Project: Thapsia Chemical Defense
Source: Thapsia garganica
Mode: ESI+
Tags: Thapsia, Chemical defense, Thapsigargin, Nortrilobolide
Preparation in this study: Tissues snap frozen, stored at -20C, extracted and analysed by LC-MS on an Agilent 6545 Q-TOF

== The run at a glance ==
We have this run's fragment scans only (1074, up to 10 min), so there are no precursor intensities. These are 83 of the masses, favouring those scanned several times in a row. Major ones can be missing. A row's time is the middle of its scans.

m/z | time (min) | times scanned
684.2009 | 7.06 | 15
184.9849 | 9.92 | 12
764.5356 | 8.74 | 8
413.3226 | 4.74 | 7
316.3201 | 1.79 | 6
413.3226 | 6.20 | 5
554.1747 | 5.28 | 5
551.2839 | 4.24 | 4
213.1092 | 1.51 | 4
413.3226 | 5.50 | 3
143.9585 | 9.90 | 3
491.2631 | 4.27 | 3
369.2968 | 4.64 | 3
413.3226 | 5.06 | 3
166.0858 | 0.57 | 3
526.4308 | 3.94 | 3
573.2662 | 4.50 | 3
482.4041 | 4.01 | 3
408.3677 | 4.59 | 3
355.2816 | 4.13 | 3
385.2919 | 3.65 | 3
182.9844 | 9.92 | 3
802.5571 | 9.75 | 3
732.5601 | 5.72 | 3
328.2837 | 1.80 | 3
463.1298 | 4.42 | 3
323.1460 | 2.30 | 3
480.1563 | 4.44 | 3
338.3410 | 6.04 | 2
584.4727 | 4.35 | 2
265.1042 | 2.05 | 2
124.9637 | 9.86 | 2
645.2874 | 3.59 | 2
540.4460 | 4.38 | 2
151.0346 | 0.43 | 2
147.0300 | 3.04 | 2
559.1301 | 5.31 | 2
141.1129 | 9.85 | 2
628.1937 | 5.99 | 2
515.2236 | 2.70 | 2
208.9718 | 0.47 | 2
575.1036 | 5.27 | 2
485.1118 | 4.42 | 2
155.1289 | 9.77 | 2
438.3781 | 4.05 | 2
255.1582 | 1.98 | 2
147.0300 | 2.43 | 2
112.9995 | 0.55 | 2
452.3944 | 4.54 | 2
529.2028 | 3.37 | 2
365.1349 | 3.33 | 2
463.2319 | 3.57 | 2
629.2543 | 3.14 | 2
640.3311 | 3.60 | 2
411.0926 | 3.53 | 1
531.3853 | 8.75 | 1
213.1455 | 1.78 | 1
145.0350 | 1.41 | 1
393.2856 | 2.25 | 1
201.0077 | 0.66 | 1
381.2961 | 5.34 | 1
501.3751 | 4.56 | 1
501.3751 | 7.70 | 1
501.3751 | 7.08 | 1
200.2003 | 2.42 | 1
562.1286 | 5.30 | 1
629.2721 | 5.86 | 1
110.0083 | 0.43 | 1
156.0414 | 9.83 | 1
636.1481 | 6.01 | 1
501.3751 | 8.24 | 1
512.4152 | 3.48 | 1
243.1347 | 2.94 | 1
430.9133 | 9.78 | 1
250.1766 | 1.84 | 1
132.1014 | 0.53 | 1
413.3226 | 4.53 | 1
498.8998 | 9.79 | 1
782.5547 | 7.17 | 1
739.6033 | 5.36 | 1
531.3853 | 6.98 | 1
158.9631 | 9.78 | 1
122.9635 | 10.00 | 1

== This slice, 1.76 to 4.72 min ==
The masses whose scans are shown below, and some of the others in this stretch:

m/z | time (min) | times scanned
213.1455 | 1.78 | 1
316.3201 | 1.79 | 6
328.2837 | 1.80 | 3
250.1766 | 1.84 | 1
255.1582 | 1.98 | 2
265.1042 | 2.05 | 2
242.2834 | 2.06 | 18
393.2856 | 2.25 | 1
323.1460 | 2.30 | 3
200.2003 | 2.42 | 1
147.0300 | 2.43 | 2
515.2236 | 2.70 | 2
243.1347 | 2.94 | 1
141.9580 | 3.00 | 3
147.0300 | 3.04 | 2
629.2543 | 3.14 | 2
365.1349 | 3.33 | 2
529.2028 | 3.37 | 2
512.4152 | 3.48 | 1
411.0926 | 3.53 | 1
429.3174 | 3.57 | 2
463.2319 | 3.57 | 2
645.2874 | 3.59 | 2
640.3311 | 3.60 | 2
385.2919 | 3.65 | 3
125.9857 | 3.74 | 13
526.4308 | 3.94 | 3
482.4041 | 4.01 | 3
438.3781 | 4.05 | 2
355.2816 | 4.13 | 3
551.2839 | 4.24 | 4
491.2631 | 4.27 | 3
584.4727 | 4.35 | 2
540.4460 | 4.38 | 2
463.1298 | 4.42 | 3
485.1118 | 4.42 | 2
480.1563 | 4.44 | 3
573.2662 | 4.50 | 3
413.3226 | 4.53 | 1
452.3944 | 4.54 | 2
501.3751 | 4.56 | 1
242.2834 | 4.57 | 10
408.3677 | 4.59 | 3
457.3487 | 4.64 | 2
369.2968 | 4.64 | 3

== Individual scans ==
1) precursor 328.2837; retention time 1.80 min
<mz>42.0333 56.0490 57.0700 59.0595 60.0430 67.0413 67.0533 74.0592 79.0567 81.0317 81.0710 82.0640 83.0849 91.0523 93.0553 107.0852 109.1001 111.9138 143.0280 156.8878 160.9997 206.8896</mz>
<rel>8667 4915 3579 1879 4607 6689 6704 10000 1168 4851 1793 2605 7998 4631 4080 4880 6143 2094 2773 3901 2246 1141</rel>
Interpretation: C19H38NO3+; most likely C19H37NO3 as [M+H]+. No structure assigned. Confidence 0.85.
Peaks:
- 42.0333 = C2H4N+
- 56.0490 = C3H6N+
- 57.0700 = C4H9+
- 67.0533 = C5H7+
- 74.0592 = C3H8NO+
- 82.0640 = C5H8N+
- 83.0849 = C6H11+
- 93.0553 = C3H9O3+
- 107.0852 = C8H11+
- 109.1001 = C8H13+

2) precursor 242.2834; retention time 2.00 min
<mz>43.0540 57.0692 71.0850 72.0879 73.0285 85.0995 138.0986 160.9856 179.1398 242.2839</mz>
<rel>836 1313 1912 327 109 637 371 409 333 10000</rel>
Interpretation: Ion formula C16H36N+; adduct and structure open. Confidence 0.98. Likely class: Organonitrogen compounds. A better scan would help confirm this.
Peaks:
- 43.0540 = C3H7+
- 57.0692 = C4H9+
- 71.0850 = C5H11+
- 242.2839 = C16H36N+ (precursor)

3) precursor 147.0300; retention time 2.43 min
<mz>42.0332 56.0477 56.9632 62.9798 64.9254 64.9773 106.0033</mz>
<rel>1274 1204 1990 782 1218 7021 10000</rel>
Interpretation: Likely inorganic or metal-containing ion. Confidence 0.80.

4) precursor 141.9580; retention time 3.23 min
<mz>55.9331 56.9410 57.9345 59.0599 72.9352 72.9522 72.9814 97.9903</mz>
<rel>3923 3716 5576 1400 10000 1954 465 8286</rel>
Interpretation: Likely inorganic or metal-containing ion. A better scan would help confirm this. Confidence 0.65.

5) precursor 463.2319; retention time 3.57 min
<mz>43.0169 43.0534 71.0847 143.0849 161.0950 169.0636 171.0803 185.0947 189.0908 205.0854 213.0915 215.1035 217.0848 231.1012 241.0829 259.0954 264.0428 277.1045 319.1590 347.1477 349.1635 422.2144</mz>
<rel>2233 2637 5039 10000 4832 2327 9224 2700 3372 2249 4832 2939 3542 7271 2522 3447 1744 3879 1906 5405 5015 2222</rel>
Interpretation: Ion formula probably C25H35O8+. A better scan would help confirm this. Confidence 0.79.
Peaks:
- 43.0169 = C2H3O+
- 43.0534 = C3H7+
- 71.0847 = C5H11+
- 143.0849 = C11H11+
- 161.0950 = C11H13O+
- 169.0636 = C12H9O+
- 171.0803 = C12H11O+
- 185.0947 = C13H13O+
- 189.0908 = C12H13O2+
- 205.0854 = C12H13O3+
- 213.0915 = C14H13O2+
- 217.0848 = C13H13O3+
- 231.1012 = C14H15O3+
- 259.0954 = C15H15O4+
- 277.1045 = C15H17O5+
- 347.1477 = C19H23O6+
- 349.1635 = C19H25O6+

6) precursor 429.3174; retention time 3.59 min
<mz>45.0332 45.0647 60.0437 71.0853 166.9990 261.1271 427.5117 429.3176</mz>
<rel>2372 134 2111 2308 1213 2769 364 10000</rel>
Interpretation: Ion formula probably C22H46NaO6+.

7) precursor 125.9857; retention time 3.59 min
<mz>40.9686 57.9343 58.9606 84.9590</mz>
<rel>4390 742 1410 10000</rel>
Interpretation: Likely inorganic or metal-containing ion. A better scan would help confirm this. Confidence 0.60.

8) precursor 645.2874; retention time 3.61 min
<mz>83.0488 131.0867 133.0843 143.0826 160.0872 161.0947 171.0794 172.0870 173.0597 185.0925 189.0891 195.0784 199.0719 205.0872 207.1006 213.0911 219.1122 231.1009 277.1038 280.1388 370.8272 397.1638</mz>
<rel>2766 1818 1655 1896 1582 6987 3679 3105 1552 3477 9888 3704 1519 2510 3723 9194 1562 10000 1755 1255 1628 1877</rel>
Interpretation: Tentatively thapsigargicin, CC=C(C)C(=O)OC1C(C)=C2C(C1OC(=O)CCCCC)C(C)(OC(C)=O)CC(OC(=O)CCC)C1(O)C2OC(=O)C1(C)O or a related isomer (C32H46O12, [M+Na]+). Confidence 0.51. Likely class: Carboxylic acids and derivatives. Another ion of the same compound would help confirm this.
Peaks:
- 83.0488 = C5H7O+
- 160.0872 = C11H12O+•
- 161.0947 = C11H13O+
- 171.0794 = C12H11O+
- 172.0870 = C12H12O+•
- 173.0597 = C11H9O2+
- 185.0925 = C11H14NaO+
- 195.0784 = C12H12NaO+
- 199.0719 = C11H12NaO2+
- 207.1006 = C12H15O3+
- 213.0911 = C14H13O2+
- 231.1009 = C14H15O3+
- 277.1038 = C13H18NaO5+

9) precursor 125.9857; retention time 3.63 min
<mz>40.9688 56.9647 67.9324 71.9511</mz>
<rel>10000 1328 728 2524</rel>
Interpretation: Likely inorganic or metal-containing ion. Confidence 0.80.

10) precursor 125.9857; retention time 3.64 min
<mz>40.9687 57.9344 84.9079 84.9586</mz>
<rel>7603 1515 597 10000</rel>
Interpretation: Likely inorganic or metal-containing ion. A better scan would help confirm this. Confidence 0.76.

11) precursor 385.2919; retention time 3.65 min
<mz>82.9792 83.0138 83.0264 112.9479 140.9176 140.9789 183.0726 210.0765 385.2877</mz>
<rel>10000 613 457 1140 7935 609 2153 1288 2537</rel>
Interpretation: Ion formula C20H42NaO5+; adduct and structure open. Another ion of the same compound would help confirm this. Much of the strong signal is not assigned to this ion.

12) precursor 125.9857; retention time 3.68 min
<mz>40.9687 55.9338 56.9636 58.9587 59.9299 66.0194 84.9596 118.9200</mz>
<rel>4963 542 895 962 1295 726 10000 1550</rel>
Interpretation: Likely inorganic or metal-containing ion. Confidence 0.80.

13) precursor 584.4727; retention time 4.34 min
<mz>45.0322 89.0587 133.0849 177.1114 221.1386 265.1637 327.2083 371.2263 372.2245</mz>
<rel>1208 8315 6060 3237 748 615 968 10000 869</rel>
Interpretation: Tentatively CCCCCCCCCCCCCCOCCOCCOCCOCCOCCOCCOCCOCCO or a related isomer (C30H62O9, [M+NH4]+). Confidence 0.58. Likely class: Organooxygen compounds.
Peaks:
- 45.0322 = C2H5O+
- 89.0587 = C4H9O2+
- 133.0849 = C6H13O3+
- 177.1114 = C8H17O4+
- 221.1386 = C10H21O5+
- 265.1637 = C12H25O6+
- 371.2263 = C16H35O9+
- 372.2245 = C15H34NO9+

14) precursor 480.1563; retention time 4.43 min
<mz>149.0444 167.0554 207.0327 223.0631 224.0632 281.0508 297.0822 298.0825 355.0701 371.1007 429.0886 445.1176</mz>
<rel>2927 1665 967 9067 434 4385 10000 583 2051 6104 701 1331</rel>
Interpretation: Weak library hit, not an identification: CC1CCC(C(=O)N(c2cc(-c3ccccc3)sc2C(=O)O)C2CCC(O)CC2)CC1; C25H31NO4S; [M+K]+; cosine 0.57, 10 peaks. No confident formula. Neutral losses: H2O + NH3 to 445.1176.

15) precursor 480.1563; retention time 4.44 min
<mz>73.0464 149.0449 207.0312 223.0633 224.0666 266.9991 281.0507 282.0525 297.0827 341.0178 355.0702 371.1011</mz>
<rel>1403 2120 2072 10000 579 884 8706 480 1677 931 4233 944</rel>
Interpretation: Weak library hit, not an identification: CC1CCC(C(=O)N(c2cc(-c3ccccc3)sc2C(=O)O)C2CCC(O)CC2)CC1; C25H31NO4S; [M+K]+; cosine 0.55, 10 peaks. No confident formula.

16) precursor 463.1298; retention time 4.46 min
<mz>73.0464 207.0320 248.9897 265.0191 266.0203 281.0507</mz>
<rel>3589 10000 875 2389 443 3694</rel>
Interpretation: Likely siloxane background ion. Confidence 0.95.

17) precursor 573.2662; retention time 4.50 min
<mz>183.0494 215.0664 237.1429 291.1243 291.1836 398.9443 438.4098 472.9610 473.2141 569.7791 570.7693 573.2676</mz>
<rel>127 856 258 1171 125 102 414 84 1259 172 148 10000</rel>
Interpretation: Ion formula probably C29H42NaO10+. Confidence 0.66.
Peaks:
- 183.0494 = C5H11O7+
- 215.0664 = C11H12NaO3+
- 573.2676 = C29H42NaO10+ (precursor)
Ranked candidates for C29H42O10 [M+Na]+:
- CC=C(C)C(=O)OC1CC(O)C2(CO2)C2(COC(C)=O)C(OC(C)=O)CC(C)C(C)(C3CC4CCOC4O3)C12 11%
- other 89%

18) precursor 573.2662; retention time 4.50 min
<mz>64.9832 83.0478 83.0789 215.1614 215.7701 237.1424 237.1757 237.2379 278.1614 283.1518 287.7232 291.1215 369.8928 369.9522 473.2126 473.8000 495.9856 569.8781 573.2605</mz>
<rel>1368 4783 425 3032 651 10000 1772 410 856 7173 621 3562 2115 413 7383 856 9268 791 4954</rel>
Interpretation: Ion formula probably C29H42NaO10+.

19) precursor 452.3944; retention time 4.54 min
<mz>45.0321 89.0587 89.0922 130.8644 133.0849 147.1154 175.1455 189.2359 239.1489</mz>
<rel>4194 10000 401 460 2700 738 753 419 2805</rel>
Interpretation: C24H54NO6+; most likely C24H50O6 as [M+NH4]+. No structure assigned. Confidence 0.90. Likely class: Organooxygen compounds. A better scan would help confirm this.
Peaks:
- 147.1154 = C11H15+
- 239.1489 = C10H23O6+
Ranked candidates for C24H50O6 [M+NH4]+:
- CCCCCCCCCCCCCCOCCOCCOCCOCCOCCO 38%
- CCCCCCCCCCCCC(C)OCCOCCOCCOCCOCCO (in silico) 4%
- other 58%

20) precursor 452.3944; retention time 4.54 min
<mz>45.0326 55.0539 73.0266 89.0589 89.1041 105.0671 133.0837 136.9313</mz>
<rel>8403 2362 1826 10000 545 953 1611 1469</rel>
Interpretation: C24H54NO6+; most likely C24H50O6 as [M+NH4]+. No structure assigned. Confidence 0.90. Likely class: Organooxygen compounds. A better scan would help confirm this.
Peaks:
- 45.0326 = C2H5O+
- 55.0539 = C4H7+
Ranked candidates for C24H50O6 [M+NH4]+:
- CCCCCCCCCCCCCCOCCOCCOCCOCCOCCO 38%
- CCCCCCCCCCCCC(C)OCCOCCOCCOCCOCCO (in silico) 4%
- other 58%

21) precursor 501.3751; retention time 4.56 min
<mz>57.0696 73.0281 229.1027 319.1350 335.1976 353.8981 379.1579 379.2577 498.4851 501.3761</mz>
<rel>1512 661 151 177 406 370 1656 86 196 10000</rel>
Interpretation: Ion formula probably C26H54NaO7+. Another ion of the same compound would help confirm this.

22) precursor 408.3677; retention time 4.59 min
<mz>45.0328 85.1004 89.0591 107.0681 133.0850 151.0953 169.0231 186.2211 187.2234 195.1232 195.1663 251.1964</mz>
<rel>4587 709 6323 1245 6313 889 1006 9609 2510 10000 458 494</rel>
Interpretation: Ion formula probably C22H50NO5+. Confidence 0.53.
Peaks:
- 45.0328 = C2H5O+
- 85.1004 = C6H13+
- 151.0953 = C6H15O4+
- 186.2211 = C12H28N+
- 195.1232 = C8H19O5+

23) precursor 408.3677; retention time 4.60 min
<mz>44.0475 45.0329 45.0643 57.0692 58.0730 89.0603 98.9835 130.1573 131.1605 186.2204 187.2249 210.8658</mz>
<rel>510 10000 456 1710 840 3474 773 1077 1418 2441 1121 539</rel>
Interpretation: Ion formula probably C22H50NO5+. A better scan would help confirm this. Confidence 0.77.
Peaks:
- 45.0329 = C2H5O+
- 57.0692 = C4H9+
- 186.2204 = C12H28N+

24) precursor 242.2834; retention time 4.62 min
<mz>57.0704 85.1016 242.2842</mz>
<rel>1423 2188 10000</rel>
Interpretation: Ion formula C16H36N+; adduct and structure open. Confidence 0.98. Likely class: Organonitrogen compounds. A better scan would help confirm this.
Peaks:
- 57.0704 = C4H9+
- 85.1016 = C6H13+
- 242.2842 = C16H36N+ (precursor)

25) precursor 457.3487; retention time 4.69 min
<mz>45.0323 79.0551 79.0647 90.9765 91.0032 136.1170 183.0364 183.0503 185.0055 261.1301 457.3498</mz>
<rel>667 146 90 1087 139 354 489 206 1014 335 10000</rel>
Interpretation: Ion formula probably C24H50NaO6+. Another ion of the same compound would help confirm this.

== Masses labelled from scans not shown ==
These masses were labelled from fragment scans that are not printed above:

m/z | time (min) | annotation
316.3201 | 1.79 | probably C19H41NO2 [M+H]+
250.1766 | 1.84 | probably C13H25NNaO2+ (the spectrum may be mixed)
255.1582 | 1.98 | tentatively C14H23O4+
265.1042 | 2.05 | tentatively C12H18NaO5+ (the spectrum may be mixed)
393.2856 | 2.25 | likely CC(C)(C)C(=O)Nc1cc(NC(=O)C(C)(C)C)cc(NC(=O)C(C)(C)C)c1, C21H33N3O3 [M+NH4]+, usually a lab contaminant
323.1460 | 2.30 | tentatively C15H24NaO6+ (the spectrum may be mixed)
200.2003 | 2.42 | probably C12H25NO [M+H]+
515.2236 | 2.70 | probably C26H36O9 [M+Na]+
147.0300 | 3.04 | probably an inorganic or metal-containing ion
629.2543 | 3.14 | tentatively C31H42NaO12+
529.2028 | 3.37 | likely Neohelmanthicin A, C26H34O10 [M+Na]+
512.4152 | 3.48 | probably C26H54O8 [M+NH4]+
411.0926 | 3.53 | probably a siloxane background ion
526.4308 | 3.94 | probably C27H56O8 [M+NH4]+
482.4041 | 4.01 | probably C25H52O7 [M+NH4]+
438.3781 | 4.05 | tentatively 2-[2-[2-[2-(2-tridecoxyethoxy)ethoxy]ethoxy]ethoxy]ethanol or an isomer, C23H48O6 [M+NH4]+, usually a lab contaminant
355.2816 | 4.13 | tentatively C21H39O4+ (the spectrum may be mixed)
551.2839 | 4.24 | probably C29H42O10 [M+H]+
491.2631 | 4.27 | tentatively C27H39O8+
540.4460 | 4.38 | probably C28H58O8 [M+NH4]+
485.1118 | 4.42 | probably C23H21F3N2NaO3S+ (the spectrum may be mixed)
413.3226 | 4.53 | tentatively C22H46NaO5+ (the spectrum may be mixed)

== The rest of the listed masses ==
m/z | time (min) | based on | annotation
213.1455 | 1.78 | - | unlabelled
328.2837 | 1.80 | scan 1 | probably C19H37NO3 [M+H]+
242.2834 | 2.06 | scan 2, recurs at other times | probably C16H36N+ (perhaps background, or a peak's tail)
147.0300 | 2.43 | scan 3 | probably an inorganic or metal-containing ion
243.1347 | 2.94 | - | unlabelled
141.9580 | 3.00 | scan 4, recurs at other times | probably an inorganic or metal-containing ion (perhaps background, or a peak's tail)
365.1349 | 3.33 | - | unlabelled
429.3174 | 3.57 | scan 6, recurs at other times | tentatively C22H46NaO6+ (perhaps background, or a peak's tail)
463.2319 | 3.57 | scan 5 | tentatively C25H35O8+
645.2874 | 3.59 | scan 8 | tentatively thapsigargicin or an isomer, C32H46O12 [M+Na]+
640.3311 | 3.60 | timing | probably [M+NH4]+ of the molecule that gives 645.2874 (tentatively thapsigargicin or an isomer)
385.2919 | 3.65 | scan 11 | probably C20H42NaO5+ (the spectrum may be mixed)
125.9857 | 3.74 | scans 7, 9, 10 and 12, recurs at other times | probably an inorganic or metal-containing ion (perhaps background, or a peak's tail)
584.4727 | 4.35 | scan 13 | tentatively CCCCCCCCCCCCCCOCCOCCOCCOCCOCCOCCOCCOCCO or an isomer, C30H62O9 [M+NH4]+, usually a lab contaminant
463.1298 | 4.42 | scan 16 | probably a siloxane background ion
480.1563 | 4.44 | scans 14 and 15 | unlabelled
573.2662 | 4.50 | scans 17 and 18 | tentatively C29H42NaO10+
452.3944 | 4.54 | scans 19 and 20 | probably C24H50O6 [M+NH4]+
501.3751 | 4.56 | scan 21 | tentatively C26H54NaO7+
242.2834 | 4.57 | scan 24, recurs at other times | probably C16H36N+ (perhaps background, or a peak's tail)
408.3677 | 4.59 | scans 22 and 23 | tentatively C22H50NO5+
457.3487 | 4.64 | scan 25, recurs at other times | tentatively C24H50NaO6+ (perhaps background, or a peak's tail)
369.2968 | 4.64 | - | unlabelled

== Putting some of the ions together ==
- At 3.59 min, 2 masses probably come from one molecule, tentatively thapsigargicin or an isomer (C32H46O12): 645.2874 [M+Na]+ and 640.3311 [M+NH4]+.